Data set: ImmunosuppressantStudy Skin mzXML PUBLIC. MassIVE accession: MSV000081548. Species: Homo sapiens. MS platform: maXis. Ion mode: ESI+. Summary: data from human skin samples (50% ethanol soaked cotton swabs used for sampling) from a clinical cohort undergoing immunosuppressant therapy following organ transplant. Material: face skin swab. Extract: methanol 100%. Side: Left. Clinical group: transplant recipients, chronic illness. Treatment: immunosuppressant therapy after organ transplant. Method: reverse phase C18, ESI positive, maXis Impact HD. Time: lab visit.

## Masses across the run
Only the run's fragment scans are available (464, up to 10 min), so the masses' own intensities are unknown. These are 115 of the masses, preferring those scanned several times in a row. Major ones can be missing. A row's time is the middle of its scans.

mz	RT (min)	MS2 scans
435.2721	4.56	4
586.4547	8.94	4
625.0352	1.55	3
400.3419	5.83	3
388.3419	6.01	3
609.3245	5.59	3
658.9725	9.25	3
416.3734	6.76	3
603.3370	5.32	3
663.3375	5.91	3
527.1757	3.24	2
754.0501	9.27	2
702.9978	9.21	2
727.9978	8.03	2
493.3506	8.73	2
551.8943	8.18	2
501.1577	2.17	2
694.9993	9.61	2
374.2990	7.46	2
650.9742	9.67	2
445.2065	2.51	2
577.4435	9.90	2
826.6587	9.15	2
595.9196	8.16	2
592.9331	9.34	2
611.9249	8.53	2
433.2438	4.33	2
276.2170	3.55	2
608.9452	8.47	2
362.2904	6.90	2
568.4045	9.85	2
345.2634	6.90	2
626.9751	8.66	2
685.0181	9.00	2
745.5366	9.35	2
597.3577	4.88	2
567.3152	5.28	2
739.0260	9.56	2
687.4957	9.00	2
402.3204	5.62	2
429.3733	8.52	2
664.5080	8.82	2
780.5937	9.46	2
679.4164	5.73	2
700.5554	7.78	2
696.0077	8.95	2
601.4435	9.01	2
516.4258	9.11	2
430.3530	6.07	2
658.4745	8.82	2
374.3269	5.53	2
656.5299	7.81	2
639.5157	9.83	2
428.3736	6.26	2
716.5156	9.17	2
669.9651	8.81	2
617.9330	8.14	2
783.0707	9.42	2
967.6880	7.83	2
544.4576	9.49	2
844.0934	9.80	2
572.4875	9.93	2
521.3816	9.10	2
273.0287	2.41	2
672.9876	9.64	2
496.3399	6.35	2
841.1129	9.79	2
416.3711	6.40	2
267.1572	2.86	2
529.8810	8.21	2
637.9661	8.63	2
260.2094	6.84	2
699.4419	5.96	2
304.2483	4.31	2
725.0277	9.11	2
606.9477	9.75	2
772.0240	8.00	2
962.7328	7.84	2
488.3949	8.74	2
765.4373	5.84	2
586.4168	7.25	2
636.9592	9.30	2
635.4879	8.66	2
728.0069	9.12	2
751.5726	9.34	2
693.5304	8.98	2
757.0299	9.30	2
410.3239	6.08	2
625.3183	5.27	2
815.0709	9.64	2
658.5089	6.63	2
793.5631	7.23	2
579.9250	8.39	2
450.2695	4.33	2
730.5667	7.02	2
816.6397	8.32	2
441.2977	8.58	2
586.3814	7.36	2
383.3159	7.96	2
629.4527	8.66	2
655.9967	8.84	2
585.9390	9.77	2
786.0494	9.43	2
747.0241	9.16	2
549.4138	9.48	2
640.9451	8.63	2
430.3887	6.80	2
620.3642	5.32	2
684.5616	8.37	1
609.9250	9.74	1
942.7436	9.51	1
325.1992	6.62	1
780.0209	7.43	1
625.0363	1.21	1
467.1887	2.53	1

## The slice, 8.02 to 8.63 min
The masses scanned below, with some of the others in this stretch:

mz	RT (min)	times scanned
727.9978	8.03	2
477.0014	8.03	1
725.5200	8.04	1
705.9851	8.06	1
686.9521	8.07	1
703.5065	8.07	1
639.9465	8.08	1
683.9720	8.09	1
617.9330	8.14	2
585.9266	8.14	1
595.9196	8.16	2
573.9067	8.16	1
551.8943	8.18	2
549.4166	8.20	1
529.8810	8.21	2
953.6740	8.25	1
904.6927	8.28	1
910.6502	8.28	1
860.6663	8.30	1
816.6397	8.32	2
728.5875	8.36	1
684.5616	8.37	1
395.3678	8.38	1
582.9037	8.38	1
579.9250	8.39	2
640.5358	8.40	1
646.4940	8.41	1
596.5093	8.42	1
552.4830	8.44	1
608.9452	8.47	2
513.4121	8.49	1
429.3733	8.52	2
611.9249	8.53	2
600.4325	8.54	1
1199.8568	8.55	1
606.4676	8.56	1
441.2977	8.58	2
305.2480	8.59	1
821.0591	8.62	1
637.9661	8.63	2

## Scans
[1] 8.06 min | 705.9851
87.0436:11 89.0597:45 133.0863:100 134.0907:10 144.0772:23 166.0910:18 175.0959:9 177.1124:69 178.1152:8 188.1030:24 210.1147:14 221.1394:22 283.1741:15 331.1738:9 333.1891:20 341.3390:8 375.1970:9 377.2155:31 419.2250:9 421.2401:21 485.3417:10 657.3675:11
Formula C18H21BrF3N5O14 ([M+K]+), rings plus double bonds: 9. No structure assigned.
Annotated peaks: 87.0436: C4H7O2+ | 89.0597: C4H9O2+ | 144.0772: C5H10N3O2+ | 175.0959: C8H15O4+ | 188.1030: C7H14N3O3+

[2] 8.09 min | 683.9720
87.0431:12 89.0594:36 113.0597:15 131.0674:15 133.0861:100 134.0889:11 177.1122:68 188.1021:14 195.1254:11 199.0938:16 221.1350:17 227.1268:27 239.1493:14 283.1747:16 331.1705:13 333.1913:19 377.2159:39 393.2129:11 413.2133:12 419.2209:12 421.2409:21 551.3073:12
Fragments with one fitting formula: 89.0594 C4H9O2+, 87.0431 C4H7O2+.

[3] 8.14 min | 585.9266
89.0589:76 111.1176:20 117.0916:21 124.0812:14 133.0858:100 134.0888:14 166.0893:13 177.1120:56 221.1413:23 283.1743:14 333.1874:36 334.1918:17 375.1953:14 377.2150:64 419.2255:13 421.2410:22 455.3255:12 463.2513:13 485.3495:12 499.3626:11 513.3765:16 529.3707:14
Fragments with one fitting formula: 117.0916 C6H13O2+, 111.1176 C8H15+, 89.0589 C4H9O2+.

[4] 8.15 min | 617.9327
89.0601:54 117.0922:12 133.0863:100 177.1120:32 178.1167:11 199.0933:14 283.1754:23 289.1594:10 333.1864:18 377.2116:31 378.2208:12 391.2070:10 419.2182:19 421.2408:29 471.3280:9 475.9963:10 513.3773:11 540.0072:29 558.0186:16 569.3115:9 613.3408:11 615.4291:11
Fragments with one fitting formula: 89.0601 C4H9O2+.

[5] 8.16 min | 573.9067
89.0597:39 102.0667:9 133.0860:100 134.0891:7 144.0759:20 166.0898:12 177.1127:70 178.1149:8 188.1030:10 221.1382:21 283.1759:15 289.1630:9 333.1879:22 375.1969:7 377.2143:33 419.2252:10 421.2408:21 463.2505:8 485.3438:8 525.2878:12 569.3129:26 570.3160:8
Fragments with one fitting formula: 144.0759 C5H10N3O2+, 89.0597 C4H9O2+.

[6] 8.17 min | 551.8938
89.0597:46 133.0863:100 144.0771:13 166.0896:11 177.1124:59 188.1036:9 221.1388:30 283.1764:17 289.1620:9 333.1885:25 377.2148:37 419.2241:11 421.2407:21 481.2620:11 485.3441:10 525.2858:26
Fragments with one fitting formula: 89.0597 C4H9O2+.

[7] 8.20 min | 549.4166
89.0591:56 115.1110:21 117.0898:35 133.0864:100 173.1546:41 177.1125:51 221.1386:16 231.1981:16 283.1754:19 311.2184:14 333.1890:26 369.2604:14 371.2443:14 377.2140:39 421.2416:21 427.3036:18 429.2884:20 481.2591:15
Best ion formula, uncertain: C33H57O6+. This scan alone may not settle the call. Estimated probability 0.80.
Annotated peaks: 115.1110: C7H15O+ | 173.1546: C10H21O2+ | 371.2443: C20H35O6+ | 427.3036: C24H43O6+

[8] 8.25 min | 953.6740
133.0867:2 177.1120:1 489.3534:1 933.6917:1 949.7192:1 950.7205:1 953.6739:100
Likely formula C48H98O16 ([M+Na]+, ion C48H98NaO16+). Another ion of the same compound would help confirm this. Estimated probability 0.89.
Annotated peaks: 177.1120: C8H17O4+ | 953.6739: C48H98NaO16+ precursor

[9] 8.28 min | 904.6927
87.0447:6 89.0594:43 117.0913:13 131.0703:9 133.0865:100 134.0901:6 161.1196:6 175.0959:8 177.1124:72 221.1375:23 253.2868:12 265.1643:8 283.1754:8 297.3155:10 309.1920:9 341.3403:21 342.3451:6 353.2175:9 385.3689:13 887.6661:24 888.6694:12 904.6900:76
[M+NH4]+ of C46H94O15; a weak lead is CCCCCCCCCCCCCCCCCCOCCOCCOCCOCCOCCOCCOCCOCCOCCOCCOCCOCCOCCOCCO or something close to it. Estimated probability 0.51.
Ranked candidates for C46H94O15 [M+NH4]+: CCCCCCCCCCCCCCCCCCOCCOCCOCCOCCOCCOCCOCCOCCOCCOCCOCCOCCOCCOCCO: 35% | other: 65%
Annotated peaks: 87.0447: C4H7O2+ | 89.0594: C4H9O2+ | 117.0913: C6H13O2+ | 131.0703: C6H11O3+ | 175.0959: C8H15O4+ | 177.1124: C8H17O4+ | 221.1375: C10H21O5+ | 265.1643: C12H25O6+ | 283.1754: C12H27O7+ | 297.3155: C20H41O+ | 309.1920: C14H29O7+ | 341.3403: C22H45O2+ | 353.2175: C16H33O8+ | 385.3689: C24H49O3+ | 887.6661: C46H95O15+ | 904.6900: C46H98NO15+ precursor

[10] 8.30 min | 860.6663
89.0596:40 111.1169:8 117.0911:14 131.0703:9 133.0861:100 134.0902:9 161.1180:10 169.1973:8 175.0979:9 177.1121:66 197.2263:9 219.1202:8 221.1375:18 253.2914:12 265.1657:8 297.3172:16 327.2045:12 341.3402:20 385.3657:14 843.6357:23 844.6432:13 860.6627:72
Likely formula C44H90O14 ([M+NH4]+, ion C44H94NO14+). Estimated probability 0.73.
Ranked candidates for C44H90O14 [M+NH4]+: CCCCCCCCCCCCCCCCCCOCCOCCOCCOCCOCCOCCOCCOCCOCCOCCOCCOCCOCCO: 33% | other: 67%
Annotated peaks: 89.0596: C4H9O2+ | 111.1169: C8H15+ | 117.0911: C6H13O2+ | 131.0703: C6H11O3+ | 161.1180: C8H17O3+ | 177.1121: C8H17O4+ | 197.2263: C14H29+ | 221.1375: C10H21O5+ | 265.1657: C12H25O6+ | 297.3172: C20H41O+ | 327.2045: C17H29NO5+• | 341.3402: C22H45O2+ | 385.3657: C24H49O3+ | 843.6357: C44H91O14+ | 860.6627: C44H94NO14+ precursor

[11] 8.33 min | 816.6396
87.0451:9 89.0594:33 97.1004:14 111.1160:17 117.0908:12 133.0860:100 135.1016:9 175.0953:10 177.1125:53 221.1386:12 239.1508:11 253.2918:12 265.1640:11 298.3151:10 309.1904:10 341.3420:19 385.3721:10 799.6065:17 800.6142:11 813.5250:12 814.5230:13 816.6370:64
[M+NH4]+ of C42H86O13; a weak lead is CCCCCCCCCCCCCCCCCCOCCOCCOCCOCCOCCOCCOCCOCCOCCOCCOCCOCCO or something close to it. Estimated probability 0.51.
Ranked candidates for C42H86O13 [M+NH4]+: CCCCCCCCCCCCCCCCCCOCCOCCOCCOCCOCCOCCOCCOCCOCCOCCOCCOCCO: 40% | CC(CCC(COCCOCCOCCOCCOCCOCCOCCOCCOCCOCCOCCOCCO)C(C)CC(C)(C)C)CC(C)(C)C: 3% | other: 57%
Annotated peaks: 87.0451: C4H7O2+ | 89.0594: C4H9O2+ | 97.1004: C7H13+ | 111.1160: C8H15+ | 117.0908: C6H13O2+ | 135.1016: C6H15O3+ | 177.1125: C8H17O4+ | 221.1386: C10H21O5+ | 239.1508: C13H21NO3+• | 265.1640: C12H25O6+ | 309.1904: C14H29O7+ | 341.3420: C22H45O2+ | 385.3721: C27H47N+• | 800.6142: C41H86NO13+ | 816.6370: C42H90NO13+ precursor

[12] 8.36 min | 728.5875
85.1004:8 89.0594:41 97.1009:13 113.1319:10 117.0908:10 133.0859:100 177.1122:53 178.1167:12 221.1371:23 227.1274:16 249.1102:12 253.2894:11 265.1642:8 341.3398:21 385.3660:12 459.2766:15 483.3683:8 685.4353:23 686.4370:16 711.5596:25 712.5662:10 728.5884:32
[M+NH4]+ of C38H78O11; a weak lead is CCCCCCCCCCCCCCCCCCOCCOCCOCCOCCOCCOCCOCCOCCOCCOCCO or something close to it. Estimated probability 0.52. Class: Organooxygen compounds.
Ranked candidates for C38H78O11 [M+NH4]+: CCCCCCCCCCCCCCCCCCOCCOCCOCCOCCOCCOCCOCCOCCOCCOCCO: 38% | other: 62%
Annotated peaks: 85.1004: C6H13+ | 97.1009: C7H13+ | 113.1319: C8H17+ | 117.0908: C6H13O2+ | 227.1274: C12H19O4+ | 253.2894: C18H37+ | 265.1642: C12H25O6+ | 341.3398: C22H45O2+ | 385.3660: C24H49O3+ | 711.5596: C38H79O11+ | 728.5884: C38H82NO11+ precursor

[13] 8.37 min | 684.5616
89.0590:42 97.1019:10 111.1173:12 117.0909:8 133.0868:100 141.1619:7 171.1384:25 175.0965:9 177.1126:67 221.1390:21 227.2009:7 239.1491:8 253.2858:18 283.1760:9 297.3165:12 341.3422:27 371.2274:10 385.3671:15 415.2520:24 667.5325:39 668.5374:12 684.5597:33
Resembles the [M+NH4]+ spectrum of Polidocanol (CCCCCCCCCCCCOCCOCCOCCOCCOCCOCCOCCOCCOCCO, m/z 600.4681); the precursor differs by +C6H12. That gives C36H74O10 ([M+NH4]+). The link is tentative.
Annotated peaks: 97.1019: C7H13+ | 111.1173: C8H15+ | 117.0909: C6H13O2+ | 171.1384: C10H19O2+ | 175.0965: C8H15O4+ | 239.1491: C10H23O6+ | 283.1760: C12H27O7+ | 297.3165: C20H41O+ | 341.3422: C22H45O2+ | 371.2274: C16H35O9+ | 415.2520: C18H39O10+ | 667.5325: C36H75O10+ | 684.5597: C36H78NO10+ precursor

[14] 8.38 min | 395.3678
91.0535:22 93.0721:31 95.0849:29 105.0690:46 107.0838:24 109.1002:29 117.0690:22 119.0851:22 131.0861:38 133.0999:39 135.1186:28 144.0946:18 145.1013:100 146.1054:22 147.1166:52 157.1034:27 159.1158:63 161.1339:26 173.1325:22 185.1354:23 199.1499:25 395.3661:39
Best ion formula, uncertain: C29H47+.

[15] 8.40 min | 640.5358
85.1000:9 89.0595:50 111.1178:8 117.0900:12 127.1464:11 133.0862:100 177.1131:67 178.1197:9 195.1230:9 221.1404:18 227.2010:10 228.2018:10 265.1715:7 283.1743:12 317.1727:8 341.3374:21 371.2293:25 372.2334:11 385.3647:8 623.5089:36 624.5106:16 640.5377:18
Likely formula C34H70O9 ([M+NH4]+, ion C34H74NO9+). Estimated probability 0.78.
Ranked candidates for C34H70O9 [M+NH4]+: CCCCCCCCCCCCCCCCCCOCCOCCOCCOCCOCCOCCOCCOCCO: 52% | other: 48%
Annotated peaks: 111.1178: C8H15+ | 195.1230: C8H19O5+ | 227.2010: C14H27O2+ | 283.1743: C12H27O7+ | 371.2293: C16H35O9+ | 623.5089: C34H71O9+ | 640.5377: C34H74NO9+ precursor

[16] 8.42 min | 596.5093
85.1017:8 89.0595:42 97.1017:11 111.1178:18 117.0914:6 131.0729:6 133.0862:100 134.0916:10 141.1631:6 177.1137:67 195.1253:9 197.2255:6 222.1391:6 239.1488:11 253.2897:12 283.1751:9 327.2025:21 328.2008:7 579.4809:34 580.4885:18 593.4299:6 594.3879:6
Likely formula C32H66O8 ([M+NH4]+, ion C32H70NO8+). Estimated probability 0.95.
Ranked candidates for C32H66O8 [M+NH4]+: CCCCCCCCCCCCCCCCCCOCCOCCOCCOCCOCCOCCOCCO: 52% | other: 48%
Annotated peaks: 85.1017: C6H13+ | 97.1017: C7H13+ | 111.1178: C8H15+ | 117.0914: C6H13O2+ | 141.1631: C10H21+ | 197.2255: C14H29+ | 239.1488: C10H23O6+ | 253.2897: C18H37+ | 283.1751: C12H27O7+ | 327.2025: C14H31O8+ | 579.4809: C32H67O8+

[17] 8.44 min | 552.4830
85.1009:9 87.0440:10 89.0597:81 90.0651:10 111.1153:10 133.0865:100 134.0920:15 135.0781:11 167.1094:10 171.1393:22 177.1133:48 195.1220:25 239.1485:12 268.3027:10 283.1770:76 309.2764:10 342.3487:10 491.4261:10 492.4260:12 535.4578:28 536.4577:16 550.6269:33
[M+NH4]+ of C30H62O7; a weak lead is CCCCCCCCCCCCCCCCCCOCCOCCOCCOCCOCCOCCO or something close to it. Estimated probability 0.51. Class: Organooxygen compounds.
Ranked candidates for C30H62O7 [M+NH4]+: CCCCCCCCCCCCCCCCCCOCCOCCOCCOCCOCCOCCO: 38% | other: 62%
Annotated peaks: 85.1009: C6H13+ | 87.0440: C4H7O2+ | 195.1220: C8H19O5+ | 239.1485: C10H23O6+ | 283.1770: C12H27O7+ | 492.4260: C27H58NO6+ | 535.4578: C30H63O7+

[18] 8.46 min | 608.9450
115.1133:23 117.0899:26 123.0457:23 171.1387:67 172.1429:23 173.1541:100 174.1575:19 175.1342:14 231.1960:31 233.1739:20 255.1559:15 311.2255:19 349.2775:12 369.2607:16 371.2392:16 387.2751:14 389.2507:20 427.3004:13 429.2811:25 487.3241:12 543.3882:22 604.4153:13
Fragments with one fitting formula: 173.1541 C10H21O2+, 171.1387 C10H19O2+.

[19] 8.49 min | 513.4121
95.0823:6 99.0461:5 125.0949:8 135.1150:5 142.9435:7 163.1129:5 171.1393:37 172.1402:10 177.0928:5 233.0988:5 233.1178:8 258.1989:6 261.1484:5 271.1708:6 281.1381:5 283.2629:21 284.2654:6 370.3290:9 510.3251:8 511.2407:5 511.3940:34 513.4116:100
Best ion formula, uncertain: C28H58NaO6+. Another ion of the same compound would help confirm this.

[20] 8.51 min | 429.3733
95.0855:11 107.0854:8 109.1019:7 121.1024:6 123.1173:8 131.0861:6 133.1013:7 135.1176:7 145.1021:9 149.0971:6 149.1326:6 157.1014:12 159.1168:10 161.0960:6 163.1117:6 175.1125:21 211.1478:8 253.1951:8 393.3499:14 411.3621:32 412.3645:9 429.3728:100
[M+H]+ of C29H48O2; a weak lead is CCC(CCC(C)C1CCC2C3C(=O)C=C4CC(O)CCC4(C)C3CCC12C)C(C)C or something close to it. Estimated probability 0.50. Class: Steroids and steroid derivatives.
Ranked candidates for C29H48O2 [M+H]+: CCC(CCC(C)C1CCC2C3C(=O)C=C4CC(O)CCC4(C)C3CCC12C)C(C)C: 24% | 6alpha-hydroxystigmast-4-en-3-one, CCC(CCC(C)C1CCC2C3CC(O)C4=CC(=O)CCC4(C)C3CCC12C)C(C)C: 10% | CCC(CCC(C)C1CCC2C3C(C=O)=C4CC(O)CCC4(C)C3CCC12C)C(C)C: 5% | other: 61%
Annotated peaks: 95.0855: C7H11+ | 107.0854: C8H11+ | 109.1019: C8H13+ | 123.1173: C9H15+ | 131.0861: C10H11+ | 135.1176: C10H15+ | 145.1021: C11H13+ | 149.0971: C10H13O+ | 149.1326: C11H17+ | 157.1014: C12H13+ | 159.1168: C12H15+ | 161.0960: C11H13O+ | 163.1117: C11H15O+ | 175.1125: C12H15O+ | 211.1478: C16H19+ | 393.3499: C29H45+ | 411.3621: C29H47O+ | 429.3728: C29H49O2+ precursor

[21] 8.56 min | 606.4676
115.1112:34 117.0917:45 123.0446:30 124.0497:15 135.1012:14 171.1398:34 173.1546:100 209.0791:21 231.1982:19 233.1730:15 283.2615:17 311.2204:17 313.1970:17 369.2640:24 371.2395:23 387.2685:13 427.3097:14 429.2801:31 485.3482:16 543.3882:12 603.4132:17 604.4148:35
Fragments with one fitting formula: 173.1546 C10H21O2+, 135.1012 C6H15O3+, 123.0446 C7H7O2+, 117.0917 C6H13O2+.

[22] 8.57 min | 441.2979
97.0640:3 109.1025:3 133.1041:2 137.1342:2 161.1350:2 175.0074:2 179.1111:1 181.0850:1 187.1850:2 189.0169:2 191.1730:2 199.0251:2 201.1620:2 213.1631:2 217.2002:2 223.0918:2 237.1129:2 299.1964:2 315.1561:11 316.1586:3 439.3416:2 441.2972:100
Likely formula C26H42O4 ([M+Na]+, ion C26H42NaO4+).

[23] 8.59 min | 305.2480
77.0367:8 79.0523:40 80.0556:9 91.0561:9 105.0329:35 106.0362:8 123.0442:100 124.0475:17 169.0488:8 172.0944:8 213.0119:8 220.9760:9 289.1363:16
Likely formula C20H32O2 ([M+H]+, ion C20H33O2+). Estimated probability 0.92.
Ranked candidates for C20H32O2 [M+H]+: tridecyl benzoate, CCCCCCCCCCCCCOC(=O)c1ccccc1: 39% | 11-methyldodecyl benzoate, CC(C)CCCCCCCCCCOC(=O)c1ccccc1: 11% | other: 50%
Annotated peaks: 105.0329: C7H5O+ | 123.0442: C7H7O2+

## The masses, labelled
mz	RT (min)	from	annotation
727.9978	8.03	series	likely an ethoxylated polymer, in a series with steps of C2H4O
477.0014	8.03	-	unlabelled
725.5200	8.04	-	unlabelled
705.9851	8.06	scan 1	probably C18H21BrF3N5O14 [M+K]+
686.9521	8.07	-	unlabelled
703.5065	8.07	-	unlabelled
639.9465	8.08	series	likely an ethoxylated polymer, in a series with steps of C2H4O
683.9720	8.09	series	likely an ethoxylated polymer, in a series with steps of C2H4O
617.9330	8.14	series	likely an ethoxylated polymer, in a series with steps of C2H4O
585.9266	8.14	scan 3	unlabelled
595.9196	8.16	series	likely an ethoxylated polymer, in a series with steps of C2H4O
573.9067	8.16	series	likely an ethoxylated polymer, in a series with steps of C2H4O
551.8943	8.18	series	likely an ethoxylated polymer, in a series with steps of C2H4O
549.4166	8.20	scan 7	tentatively C33H57O6+
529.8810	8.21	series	likely an ethoxylated polymer, in a series with steps of C2H4O
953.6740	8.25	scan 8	probably C48H98O16 [M+Na]+
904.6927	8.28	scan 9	tentatively CCCCCCCCCCCCCCCCCCOCCOCCOCCOCCOCCOCCOCCOCCOCCOCCOCCOCCOCCOCCO or an isomer, C46H94O15 [M+NH4]+, usually a lab contaminant
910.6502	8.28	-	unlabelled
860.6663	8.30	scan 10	probably C44H90O14 [M+NH4]+
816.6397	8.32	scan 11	tentatively CCCCCCCCCCCCCCCCCCOCCOCCOCCOCCOCCOCCOCCOCCOCCOCCOCCOCCO or an isomer, C42H86O13 [M+NH4]+, usually a lab contaminant
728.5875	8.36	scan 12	tentatively CCCCCCCCCCCCCCCCCCOCCOCCOCCOCCOCCOCCOCCOCCOCCOCCO or an isomer, C38H78O11 [M+NH4]+, usually a lab contaminant
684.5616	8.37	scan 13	probably C36H74O10 [M+NH4]+
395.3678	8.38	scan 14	tentatively C29H47+
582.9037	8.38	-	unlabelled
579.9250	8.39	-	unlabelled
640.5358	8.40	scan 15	probably C34H70O9 [M+NH4]+
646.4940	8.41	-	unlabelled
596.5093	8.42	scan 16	probably C32H66O8 [M+NH4]+
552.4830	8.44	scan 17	tentatively CCCCCCCCCCCCCCCCCCOCCOCCOCCOCCOCCOCCO or an isomer, C30H62O7 [M+NH4]+, usually a lab contaminant
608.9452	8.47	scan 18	unlabelled
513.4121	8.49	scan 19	tentatively C28H58NaO6+
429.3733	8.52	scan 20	tentatively CCC(CCC(C)C1CCC2C3C(=O)C=C4CC(O)CCC4(C)C3CCC12C)C(C)C or an isomer, C29H48O2 [M+H]+
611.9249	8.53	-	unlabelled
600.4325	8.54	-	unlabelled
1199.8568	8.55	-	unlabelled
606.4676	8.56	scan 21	unlabelled
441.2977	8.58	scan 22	probably C26H42O4 [M+Na]+
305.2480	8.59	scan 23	probably C20H32O2 [M+H]+
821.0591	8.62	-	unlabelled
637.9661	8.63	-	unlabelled